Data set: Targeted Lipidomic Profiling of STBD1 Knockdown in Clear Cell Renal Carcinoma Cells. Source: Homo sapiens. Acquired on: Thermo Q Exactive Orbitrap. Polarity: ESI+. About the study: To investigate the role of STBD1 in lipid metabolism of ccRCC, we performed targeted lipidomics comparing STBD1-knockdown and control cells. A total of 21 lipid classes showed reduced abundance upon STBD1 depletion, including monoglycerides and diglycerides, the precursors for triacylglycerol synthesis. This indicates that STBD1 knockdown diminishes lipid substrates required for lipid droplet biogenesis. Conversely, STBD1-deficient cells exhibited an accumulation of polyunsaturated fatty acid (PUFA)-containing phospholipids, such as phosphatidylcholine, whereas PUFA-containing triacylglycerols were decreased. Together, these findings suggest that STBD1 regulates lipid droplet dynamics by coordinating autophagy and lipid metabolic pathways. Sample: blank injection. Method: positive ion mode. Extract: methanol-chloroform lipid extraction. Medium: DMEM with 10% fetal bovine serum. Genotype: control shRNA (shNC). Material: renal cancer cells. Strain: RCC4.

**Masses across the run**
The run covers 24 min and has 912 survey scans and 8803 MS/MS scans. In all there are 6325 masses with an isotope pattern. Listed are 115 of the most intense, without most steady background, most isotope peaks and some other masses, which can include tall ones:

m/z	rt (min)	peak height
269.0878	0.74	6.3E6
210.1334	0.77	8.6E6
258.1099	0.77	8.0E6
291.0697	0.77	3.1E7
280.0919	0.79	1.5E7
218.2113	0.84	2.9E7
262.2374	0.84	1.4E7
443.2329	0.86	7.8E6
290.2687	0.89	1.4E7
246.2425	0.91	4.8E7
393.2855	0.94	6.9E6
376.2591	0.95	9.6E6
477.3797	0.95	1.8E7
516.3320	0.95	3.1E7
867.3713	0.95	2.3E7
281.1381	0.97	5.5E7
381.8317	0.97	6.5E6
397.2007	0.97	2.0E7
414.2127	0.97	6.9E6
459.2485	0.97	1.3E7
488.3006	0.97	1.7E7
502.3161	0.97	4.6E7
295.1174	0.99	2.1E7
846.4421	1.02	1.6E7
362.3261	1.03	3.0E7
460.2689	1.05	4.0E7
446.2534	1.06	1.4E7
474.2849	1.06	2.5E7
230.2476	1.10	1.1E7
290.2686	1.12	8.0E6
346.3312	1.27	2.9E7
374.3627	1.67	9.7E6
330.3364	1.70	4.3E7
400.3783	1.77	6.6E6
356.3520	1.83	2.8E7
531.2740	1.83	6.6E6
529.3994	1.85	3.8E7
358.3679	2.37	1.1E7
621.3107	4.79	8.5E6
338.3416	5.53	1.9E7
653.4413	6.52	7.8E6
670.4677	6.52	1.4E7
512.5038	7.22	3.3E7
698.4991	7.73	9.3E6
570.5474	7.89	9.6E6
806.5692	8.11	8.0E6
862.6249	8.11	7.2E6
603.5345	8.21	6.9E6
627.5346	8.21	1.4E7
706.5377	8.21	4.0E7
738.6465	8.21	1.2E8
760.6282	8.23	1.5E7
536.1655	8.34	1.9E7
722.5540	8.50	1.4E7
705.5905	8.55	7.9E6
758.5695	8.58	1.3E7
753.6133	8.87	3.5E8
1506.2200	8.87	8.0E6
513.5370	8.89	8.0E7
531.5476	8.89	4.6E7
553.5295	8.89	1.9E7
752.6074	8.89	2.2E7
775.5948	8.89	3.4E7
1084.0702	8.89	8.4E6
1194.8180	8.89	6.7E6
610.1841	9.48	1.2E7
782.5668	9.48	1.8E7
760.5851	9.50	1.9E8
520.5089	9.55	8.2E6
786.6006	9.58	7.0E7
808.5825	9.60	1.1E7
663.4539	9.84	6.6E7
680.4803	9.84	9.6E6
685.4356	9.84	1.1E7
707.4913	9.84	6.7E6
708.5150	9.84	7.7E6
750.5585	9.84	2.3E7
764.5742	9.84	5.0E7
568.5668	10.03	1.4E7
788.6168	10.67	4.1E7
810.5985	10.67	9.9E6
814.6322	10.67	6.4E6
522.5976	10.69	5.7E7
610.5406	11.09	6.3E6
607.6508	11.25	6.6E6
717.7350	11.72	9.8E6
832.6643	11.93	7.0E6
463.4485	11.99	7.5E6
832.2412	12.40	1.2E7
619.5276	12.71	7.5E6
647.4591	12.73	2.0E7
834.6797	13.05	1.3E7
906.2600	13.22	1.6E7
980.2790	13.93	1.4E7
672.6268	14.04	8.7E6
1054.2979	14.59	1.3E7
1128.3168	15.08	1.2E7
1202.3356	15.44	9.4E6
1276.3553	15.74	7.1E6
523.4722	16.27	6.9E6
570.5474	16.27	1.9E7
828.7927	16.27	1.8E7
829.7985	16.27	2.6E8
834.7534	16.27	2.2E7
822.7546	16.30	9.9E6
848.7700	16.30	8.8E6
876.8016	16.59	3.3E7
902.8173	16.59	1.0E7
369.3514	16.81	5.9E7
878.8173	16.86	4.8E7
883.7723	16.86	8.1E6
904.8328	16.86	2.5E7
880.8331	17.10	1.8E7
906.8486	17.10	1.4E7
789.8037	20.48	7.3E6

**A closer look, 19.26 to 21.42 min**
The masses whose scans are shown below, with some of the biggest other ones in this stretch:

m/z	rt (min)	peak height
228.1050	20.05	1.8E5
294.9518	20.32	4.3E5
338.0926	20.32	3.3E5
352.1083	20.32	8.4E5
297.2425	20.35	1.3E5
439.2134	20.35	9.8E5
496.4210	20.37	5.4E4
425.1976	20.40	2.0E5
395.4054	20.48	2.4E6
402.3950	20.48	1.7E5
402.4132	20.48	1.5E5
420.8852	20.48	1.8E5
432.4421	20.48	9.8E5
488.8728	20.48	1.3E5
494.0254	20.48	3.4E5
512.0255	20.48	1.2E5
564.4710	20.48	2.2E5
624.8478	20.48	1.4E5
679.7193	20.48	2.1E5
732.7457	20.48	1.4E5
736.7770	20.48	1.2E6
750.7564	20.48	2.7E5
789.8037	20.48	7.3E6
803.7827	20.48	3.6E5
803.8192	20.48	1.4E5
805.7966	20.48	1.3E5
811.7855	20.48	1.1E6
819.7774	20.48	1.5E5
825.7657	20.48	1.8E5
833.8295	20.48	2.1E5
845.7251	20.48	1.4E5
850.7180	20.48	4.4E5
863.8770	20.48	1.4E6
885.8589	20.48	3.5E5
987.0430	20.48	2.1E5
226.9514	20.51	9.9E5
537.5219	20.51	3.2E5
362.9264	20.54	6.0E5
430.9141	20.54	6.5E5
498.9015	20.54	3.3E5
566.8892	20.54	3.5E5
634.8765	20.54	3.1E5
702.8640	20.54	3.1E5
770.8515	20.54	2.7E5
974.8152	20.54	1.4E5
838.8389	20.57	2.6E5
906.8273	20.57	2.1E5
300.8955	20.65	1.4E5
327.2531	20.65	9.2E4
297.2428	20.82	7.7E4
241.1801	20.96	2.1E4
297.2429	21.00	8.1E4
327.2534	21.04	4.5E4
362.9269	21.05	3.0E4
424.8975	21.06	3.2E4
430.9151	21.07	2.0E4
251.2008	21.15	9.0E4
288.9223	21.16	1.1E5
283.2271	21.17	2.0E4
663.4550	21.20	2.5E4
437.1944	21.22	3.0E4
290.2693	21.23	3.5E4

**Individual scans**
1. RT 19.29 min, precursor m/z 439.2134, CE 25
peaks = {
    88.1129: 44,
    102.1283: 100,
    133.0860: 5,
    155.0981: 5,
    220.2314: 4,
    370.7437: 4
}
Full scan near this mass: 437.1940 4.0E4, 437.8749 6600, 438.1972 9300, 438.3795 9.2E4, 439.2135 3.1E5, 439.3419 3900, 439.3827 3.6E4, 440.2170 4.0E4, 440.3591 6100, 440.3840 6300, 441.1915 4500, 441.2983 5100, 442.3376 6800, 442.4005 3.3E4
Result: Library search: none. Candidate ion formulas, none certain: C27H27N4O2+, score 0.21. Low-mass fragments fit 102.1283 C6H16N+, 88.1129 C5H14N+.

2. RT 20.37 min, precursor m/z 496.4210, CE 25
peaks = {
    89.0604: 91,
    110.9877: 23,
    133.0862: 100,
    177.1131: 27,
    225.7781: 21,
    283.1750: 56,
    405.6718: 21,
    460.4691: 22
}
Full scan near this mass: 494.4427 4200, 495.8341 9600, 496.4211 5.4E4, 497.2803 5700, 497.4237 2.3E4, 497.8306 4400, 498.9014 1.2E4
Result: Tentative composition C26H58NO7+. This spectrum alone may not be enough to confirm it. (p = 0.82).
Structure candidates for C26H54O7 [M+NH4]+, most likely first:
  0.27 3,6,9,12,15,18-Hexaoxadotriacontan-1-ol, CCCCCCCCCCCCCCOCCOCCOCCOCCOCCOCCO
  0.73 other

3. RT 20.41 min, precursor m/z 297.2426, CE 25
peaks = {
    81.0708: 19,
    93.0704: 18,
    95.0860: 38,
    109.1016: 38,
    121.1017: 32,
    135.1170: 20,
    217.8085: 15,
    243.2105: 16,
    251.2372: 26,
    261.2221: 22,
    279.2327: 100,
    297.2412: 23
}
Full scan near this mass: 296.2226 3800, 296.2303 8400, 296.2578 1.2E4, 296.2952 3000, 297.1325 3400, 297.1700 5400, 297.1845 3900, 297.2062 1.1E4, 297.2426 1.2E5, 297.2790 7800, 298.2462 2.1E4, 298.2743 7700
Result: Composition C18H33O3+; not identified further. (p = 1.00).
Fragment ions:
  m/z 81.0708 C6H9+
  m/z 93.0704 C7H9+
  m/z 95.0860 C7H11+
  m/z 109.1016 C8H13+
  m/z 121.1017 C9H13+
  m/z 135.1170 C10H15+
  m/z 251.2372 C17H31O+
  m/z 261.2221 C18H29O+
  m/z 279.2327 C18H31O2+
  m/z 297.2412 C18H33O3+ precursor

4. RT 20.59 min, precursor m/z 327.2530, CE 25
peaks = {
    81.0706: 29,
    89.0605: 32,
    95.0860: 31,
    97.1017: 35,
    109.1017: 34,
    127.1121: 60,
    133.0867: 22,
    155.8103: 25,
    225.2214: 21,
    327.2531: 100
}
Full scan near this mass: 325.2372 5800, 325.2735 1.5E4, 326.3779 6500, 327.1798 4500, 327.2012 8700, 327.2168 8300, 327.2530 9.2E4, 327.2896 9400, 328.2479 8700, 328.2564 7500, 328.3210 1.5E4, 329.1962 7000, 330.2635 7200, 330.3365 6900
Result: Composition C19H35O4+; not identified further. (p = 1.00).
Fragment ions:
  m/z 81.0706 C6H9+
  m/z 95.0860 C7H11+
  m/z 97.1017 C7H13+
  m/z 109.1017 C8H13+
  m/z 127.1121 C8H15O+
  m/z 225.2214 C15H29O+
  m/z 327.2531 C19H35O4+ precursor

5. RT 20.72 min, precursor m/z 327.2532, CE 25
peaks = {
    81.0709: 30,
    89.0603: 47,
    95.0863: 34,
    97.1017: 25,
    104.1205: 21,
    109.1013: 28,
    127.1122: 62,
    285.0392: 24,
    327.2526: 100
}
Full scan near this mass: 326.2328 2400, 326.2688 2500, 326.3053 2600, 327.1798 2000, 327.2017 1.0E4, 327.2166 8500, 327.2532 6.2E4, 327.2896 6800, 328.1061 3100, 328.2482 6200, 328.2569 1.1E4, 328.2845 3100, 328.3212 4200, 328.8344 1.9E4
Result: Composition C19H35O4+; not identified further. (p = 1.00).
Fragment ions:
  m/z 81.0709 C6H9+
  m/z 95.0863 C7H11+
  m/z 97.1017 C7H13+
  m/z 109.1013 C8H13+
  m/z 127.1122 C8H15O+
  m/z 327.2526 C19H35O4+ precursor

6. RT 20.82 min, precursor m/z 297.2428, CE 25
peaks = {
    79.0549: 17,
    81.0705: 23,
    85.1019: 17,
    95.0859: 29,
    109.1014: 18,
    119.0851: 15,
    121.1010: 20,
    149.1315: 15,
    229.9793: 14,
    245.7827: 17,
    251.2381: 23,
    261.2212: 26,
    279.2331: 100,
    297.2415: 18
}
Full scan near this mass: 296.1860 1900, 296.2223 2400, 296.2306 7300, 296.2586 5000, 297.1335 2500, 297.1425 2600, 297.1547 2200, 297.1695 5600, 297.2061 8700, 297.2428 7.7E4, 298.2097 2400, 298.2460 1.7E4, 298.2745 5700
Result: Composition C18H33O3+; not identified further. (p = 1.00).
Fragment ions:
  m/z 79.0549 C6H7+
  m/z 81.0705 C6H9+
  m/z 85.1019 C6H13+
  m/z 95.0859 C7H11+
  m/z 109.1014 C8H13+
  m/z 121.1010 C9H13+
  m/z 251.2381 C17H31O+
  m/z 279.2331 C18H31O2+
  m/z 297.2415 C18H33O3+ precursor

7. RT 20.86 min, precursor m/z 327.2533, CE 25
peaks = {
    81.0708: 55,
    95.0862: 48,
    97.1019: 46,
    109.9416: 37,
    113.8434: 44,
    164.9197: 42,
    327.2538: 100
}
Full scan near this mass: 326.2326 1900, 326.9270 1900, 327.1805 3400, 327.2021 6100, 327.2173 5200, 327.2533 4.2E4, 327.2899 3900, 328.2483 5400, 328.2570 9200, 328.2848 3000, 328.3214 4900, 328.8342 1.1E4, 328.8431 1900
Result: Composition C19H35O4+; not identified further. (p = 0.96).
Fragment ions:
  m/z 81.0708 C6H9+
  m/z 95.0862 C7H11+
  m/z 97.1019 C7H13+
  m/z 327.2538 C19H35O4+ precursor

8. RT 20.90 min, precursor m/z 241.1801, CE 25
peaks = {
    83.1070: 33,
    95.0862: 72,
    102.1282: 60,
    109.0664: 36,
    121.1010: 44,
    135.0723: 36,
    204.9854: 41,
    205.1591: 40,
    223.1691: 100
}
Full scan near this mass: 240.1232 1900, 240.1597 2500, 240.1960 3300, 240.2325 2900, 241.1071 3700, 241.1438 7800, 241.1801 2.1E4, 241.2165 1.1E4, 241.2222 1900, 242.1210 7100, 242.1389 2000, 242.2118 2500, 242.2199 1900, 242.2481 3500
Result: Tentative composition C14H25O3+. The spectrum may be mixed.

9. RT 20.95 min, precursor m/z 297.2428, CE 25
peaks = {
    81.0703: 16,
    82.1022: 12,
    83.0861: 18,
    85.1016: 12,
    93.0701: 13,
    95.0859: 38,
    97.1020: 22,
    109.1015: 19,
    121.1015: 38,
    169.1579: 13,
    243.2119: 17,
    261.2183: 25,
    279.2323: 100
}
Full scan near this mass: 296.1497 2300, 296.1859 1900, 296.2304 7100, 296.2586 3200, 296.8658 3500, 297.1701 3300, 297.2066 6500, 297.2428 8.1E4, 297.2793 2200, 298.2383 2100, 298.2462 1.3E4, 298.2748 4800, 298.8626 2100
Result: Composition C18H33O3+; not identified further. (p = 1.00).
Fragment ions:
  m/z 81.0703 C6H9+
  m/z 83.0861 C6H11+
  m/z 85.1016 C6H13+
  m/z 93.0701 C7H9+
  m/z 95.0859 C7H11+
  m/z 97.1020 C7H13+
  m/z 109.1015 C8H13+
  m/z 121.1015 C9H13+
  m/z 243.2119 C18H27+
  m/z 279.2323 C18H31O2+

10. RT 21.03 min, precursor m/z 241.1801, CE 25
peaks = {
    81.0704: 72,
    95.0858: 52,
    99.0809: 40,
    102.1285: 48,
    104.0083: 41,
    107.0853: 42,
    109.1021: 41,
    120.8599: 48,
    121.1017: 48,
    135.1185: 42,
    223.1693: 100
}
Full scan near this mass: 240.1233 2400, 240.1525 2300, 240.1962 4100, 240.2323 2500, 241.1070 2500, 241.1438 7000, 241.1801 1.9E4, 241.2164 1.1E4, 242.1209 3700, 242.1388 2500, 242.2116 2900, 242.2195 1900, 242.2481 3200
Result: Composition C14H25O3+; not identified further. (p = 0.99).
Fragment ions:
  m/z 81.0704 C6H9+
  m/z 95.0858 C7H11+
  m/z 99.0809 C6H11O+
  m/z 107.0853 C8H11+
  m/z 109.1021 C8H13+
  m/z 121.1017 C9H13+
  m/z 223.1693 C14H23O2+

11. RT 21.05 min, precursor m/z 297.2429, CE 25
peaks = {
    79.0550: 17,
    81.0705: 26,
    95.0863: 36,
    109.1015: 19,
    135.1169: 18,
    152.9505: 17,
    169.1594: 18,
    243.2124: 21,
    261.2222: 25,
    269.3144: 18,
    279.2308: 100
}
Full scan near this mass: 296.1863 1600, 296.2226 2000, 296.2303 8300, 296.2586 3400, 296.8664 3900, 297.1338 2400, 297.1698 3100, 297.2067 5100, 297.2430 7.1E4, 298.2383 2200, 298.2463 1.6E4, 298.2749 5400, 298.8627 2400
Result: Composition C18H33O3+; not identified further. (p = 1.00).
Fragment ions:
  m/z 79.0550 C6H7+
  m/z 81.0705 C6H9+
  m/z 95.0863 C7H11+
  m/z 109.1015 C8H13+
  m/z 135.1169 C10H15+
  m/z 169.1594 C11H21O+
  m/z 243.2124 C18H27+
  m/z 261.2222 C18H29O+

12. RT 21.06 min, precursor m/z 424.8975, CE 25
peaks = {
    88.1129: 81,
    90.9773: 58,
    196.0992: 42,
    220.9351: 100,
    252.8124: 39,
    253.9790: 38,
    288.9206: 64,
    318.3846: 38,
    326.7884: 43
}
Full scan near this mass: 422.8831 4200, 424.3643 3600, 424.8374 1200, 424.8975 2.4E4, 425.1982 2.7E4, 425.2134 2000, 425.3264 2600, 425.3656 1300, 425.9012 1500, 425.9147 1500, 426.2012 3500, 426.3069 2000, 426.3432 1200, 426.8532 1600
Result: Reads as inorganic or metal-containing ion. (p = 0.65) The spectrum may be mixed.

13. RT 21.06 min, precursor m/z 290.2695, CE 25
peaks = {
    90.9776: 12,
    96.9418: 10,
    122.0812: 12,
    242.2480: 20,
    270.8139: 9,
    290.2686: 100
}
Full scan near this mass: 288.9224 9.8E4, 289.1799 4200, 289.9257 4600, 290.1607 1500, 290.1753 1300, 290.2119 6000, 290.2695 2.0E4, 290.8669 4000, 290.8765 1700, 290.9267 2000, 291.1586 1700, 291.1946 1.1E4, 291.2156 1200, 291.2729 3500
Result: Tentative composition C16H36NO3+. (p = 0.52).
Fragment ions:
  m/z 122.0812 C4H12NO3+
  m/z 242.2480 C15H32NO+
  m/z 290.2686 C16H36NO3+ precursor

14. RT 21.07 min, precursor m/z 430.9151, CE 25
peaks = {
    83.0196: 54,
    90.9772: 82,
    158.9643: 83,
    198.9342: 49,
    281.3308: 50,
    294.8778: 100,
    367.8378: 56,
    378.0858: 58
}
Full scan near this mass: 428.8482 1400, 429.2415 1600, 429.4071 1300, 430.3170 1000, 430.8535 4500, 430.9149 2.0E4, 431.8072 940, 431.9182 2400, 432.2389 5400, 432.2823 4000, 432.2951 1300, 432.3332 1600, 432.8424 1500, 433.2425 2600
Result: Reads as salt cluster ion. (p = 0.65)

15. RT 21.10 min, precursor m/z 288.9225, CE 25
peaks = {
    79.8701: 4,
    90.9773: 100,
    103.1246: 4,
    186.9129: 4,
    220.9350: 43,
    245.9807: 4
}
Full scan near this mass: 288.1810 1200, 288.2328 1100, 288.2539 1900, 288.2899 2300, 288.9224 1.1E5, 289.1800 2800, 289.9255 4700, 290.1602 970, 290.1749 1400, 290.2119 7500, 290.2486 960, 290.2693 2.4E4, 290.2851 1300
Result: Reads as inorganic or metal-containing ion. (p = 0.80)

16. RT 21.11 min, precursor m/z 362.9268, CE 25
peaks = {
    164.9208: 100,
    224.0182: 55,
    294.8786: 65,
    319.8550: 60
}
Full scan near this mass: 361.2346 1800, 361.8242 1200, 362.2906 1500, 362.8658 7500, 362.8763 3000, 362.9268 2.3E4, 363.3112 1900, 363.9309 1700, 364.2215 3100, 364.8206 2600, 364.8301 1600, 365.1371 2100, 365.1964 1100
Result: Reads as salt cluster ion. (p = 0.65)

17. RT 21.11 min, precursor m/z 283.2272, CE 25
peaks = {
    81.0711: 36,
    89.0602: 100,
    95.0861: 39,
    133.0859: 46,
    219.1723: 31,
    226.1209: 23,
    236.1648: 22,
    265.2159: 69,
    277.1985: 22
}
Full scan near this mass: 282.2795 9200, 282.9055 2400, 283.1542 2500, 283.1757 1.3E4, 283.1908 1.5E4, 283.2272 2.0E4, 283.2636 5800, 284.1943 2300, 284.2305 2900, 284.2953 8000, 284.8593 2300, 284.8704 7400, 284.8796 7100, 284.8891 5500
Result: Likely formula C17H30O3 ([M+H]+, ion C17H31O3+). This scan alone may not settle the call. (p = 0.81) The spectrum may be mixed.
Fragment ions:
  m/z 81.0711 C6H9+
  m/z 95.0861 C7H11+

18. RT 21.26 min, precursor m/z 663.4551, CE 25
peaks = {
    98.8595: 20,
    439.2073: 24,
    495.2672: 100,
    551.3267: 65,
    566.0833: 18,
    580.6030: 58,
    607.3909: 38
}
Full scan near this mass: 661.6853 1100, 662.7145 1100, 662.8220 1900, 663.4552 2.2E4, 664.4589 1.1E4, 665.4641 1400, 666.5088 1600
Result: Composition C42H64O4P+; not identified further. This scan alone may not settle the call.

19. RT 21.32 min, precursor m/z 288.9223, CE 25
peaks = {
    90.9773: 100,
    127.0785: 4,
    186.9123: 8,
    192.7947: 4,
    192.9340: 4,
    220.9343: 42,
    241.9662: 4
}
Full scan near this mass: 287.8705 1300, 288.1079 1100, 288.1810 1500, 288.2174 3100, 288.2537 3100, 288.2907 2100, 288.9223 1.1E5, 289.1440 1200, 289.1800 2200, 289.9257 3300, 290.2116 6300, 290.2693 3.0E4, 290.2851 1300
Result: Reads as inorganic or metal-containing ion. (p = 0.80)

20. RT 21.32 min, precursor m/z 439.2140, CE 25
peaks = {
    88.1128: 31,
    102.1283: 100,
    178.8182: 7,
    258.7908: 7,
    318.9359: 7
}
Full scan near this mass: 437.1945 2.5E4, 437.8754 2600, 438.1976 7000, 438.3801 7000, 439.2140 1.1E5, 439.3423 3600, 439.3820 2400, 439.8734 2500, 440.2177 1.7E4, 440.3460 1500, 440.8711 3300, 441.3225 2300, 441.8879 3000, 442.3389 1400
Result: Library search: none. No confident formula. Low-mass fragments fit 102.1283 C6H16N+, 88.1128 C5H14N+.

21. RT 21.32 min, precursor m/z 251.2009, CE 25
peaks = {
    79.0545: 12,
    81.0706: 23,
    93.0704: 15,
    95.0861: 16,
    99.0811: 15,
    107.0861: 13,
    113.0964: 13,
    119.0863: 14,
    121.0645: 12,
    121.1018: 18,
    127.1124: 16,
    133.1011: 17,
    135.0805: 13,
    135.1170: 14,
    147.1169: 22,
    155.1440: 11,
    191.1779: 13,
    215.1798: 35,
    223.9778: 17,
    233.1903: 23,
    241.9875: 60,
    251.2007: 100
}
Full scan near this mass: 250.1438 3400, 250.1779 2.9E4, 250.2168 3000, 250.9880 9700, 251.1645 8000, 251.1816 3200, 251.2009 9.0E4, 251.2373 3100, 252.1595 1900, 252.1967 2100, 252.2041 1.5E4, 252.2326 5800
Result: Composition C16H27O2+; not identified further. (p = 0.91).
Fragment ions:
  m/z 79.0545 C6H7+
  m/z 81.0706 C6H9+
  m/z 93.0704 C7H9+
  m/z 95.0861 C7H11+
  m/z 99.0811 C6H11O+
  m/z 107.0861 C8H11+
  m/z 113.0964 C7H13O+
  m/z 119.0863 C9H11+
  m/z 121.0645 C8H9O+
  m/z 121.1018 C9H13+
  m/z 127.1124 C8H15O+
  m/z 133.1011 C10H13+
  m/z 135.0805 C9H11O+
  m/z 135.1170 C10H15+
  m/z 147.1169 C11H15+
  m/z 155.1440 C10H19O+
  m/z 215.1798 C16H23+
  m/z 233.1903 C16H25O+
  m/z 251.2007 C16H27O2+ precursor

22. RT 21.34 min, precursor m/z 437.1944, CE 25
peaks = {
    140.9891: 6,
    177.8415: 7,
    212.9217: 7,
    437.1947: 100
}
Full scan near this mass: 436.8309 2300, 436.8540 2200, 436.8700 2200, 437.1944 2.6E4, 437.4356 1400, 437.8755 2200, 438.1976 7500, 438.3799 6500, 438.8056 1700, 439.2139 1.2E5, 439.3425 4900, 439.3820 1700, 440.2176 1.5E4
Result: Tentative composition C24H30NaO6+. This ion alone may not settle the call.

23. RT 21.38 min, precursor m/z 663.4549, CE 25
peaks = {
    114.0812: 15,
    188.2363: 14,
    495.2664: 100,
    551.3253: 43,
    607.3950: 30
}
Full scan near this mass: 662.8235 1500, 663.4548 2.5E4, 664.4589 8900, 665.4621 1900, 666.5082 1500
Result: [M+H]+ of C42H63O4P; best candidate, uncertain: Tris(2,4-di-tert-butylphenyl)phosphate, CC(C)(C)c1ccc(OP(=O)(Oc2ccc(C(C)(C)C)cc2C(C)(C)C)Oc2ccc(C(C)(C)C)cc2C(C)(C)C)c(C(C)(C)C)c1.

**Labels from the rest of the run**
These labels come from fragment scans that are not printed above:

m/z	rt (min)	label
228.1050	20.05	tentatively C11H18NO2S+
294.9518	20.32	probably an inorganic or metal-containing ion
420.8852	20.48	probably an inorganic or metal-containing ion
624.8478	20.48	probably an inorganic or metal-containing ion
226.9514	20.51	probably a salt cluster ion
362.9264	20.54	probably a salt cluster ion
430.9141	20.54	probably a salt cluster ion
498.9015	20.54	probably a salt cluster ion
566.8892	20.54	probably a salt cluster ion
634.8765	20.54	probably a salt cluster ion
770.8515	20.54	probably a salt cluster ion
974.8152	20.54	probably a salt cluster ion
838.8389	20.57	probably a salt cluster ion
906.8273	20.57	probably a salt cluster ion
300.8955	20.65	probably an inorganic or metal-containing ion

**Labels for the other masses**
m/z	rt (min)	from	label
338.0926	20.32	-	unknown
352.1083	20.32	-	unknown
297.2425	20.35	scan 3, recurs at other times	C18H33O3+ (perhaps background, or a peak's tail)
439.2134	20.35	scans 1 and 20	unknown
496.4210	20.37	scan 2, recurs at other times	tentatively C26H58NO7+ (perhaps background, or a peak's tail)
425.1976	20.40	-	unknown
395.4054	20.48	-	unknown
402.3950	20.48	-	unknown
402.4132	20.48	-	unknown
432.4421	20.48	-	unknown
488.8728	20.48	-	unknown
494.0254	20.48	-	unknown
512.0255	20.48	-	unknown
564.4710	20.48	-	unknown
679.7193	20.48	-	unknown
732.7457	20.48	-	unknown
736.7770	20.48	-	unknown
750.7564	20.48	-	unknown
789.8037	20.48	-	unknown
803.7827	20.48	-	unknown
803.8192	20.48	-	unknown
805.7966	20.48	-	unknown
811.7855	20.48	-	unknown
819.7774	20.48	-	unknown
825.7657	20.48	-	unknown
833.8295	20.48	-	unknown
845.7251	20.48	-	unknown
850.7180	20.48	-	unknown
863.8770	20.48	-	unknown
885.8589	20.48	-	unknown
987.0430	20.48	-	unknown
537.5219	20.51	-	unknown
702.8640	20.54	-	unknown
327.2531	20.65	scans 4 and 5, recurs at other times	C19H35O4+ (perhaps background, or a peak's tail)
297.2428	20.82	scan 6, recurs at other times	C18H33O3+ (perhaps background, or a peak's tail)
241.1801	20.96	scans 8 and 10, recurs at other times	tentatively C14H25O3+ (the spectrum may be mixed) (perhaps background, or a peak's tail)
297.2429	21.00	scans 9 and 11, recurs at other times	C18H33O3+ (perhaps background, or a peak's tail)
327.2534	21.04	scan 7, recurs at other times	C19H35O4+ (perhaps background, or a peak's tail)
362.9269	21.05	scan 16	probably a salt cluster ion
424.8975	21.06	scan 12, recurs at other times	probably an inorganic or metal-containing ion (perhaps background, or a peak's tail)
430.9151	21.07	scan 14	probably a salt cluster ion
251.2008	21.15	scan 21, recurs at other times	C16H27O2+ (perhaps background, or a peak's tail)
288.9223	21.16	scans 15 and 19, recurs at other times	probably an inorganic or metal-containing ion (perhaps background, or a peak's tail)
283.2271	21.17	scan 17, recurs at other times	probably C17H30O3 [M+H]+ (the spectrum may be mixed) (perhaps background, or a peak's tail)
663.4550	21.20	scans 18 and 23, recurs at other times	tentatively Tris(2,4-di-tert-butylphenyl)phosphate, C42H63O4P [M+H]+, usually a lab contaminant (perhaps background, or a peak's tail)
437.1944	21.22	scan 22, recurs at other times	tentatively C24H30NaO6+ (perhaps background, or a peak's tail)
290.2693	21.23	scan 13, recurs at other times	tentatively C16H36NO3+ (perhaps background, or a peak's tail)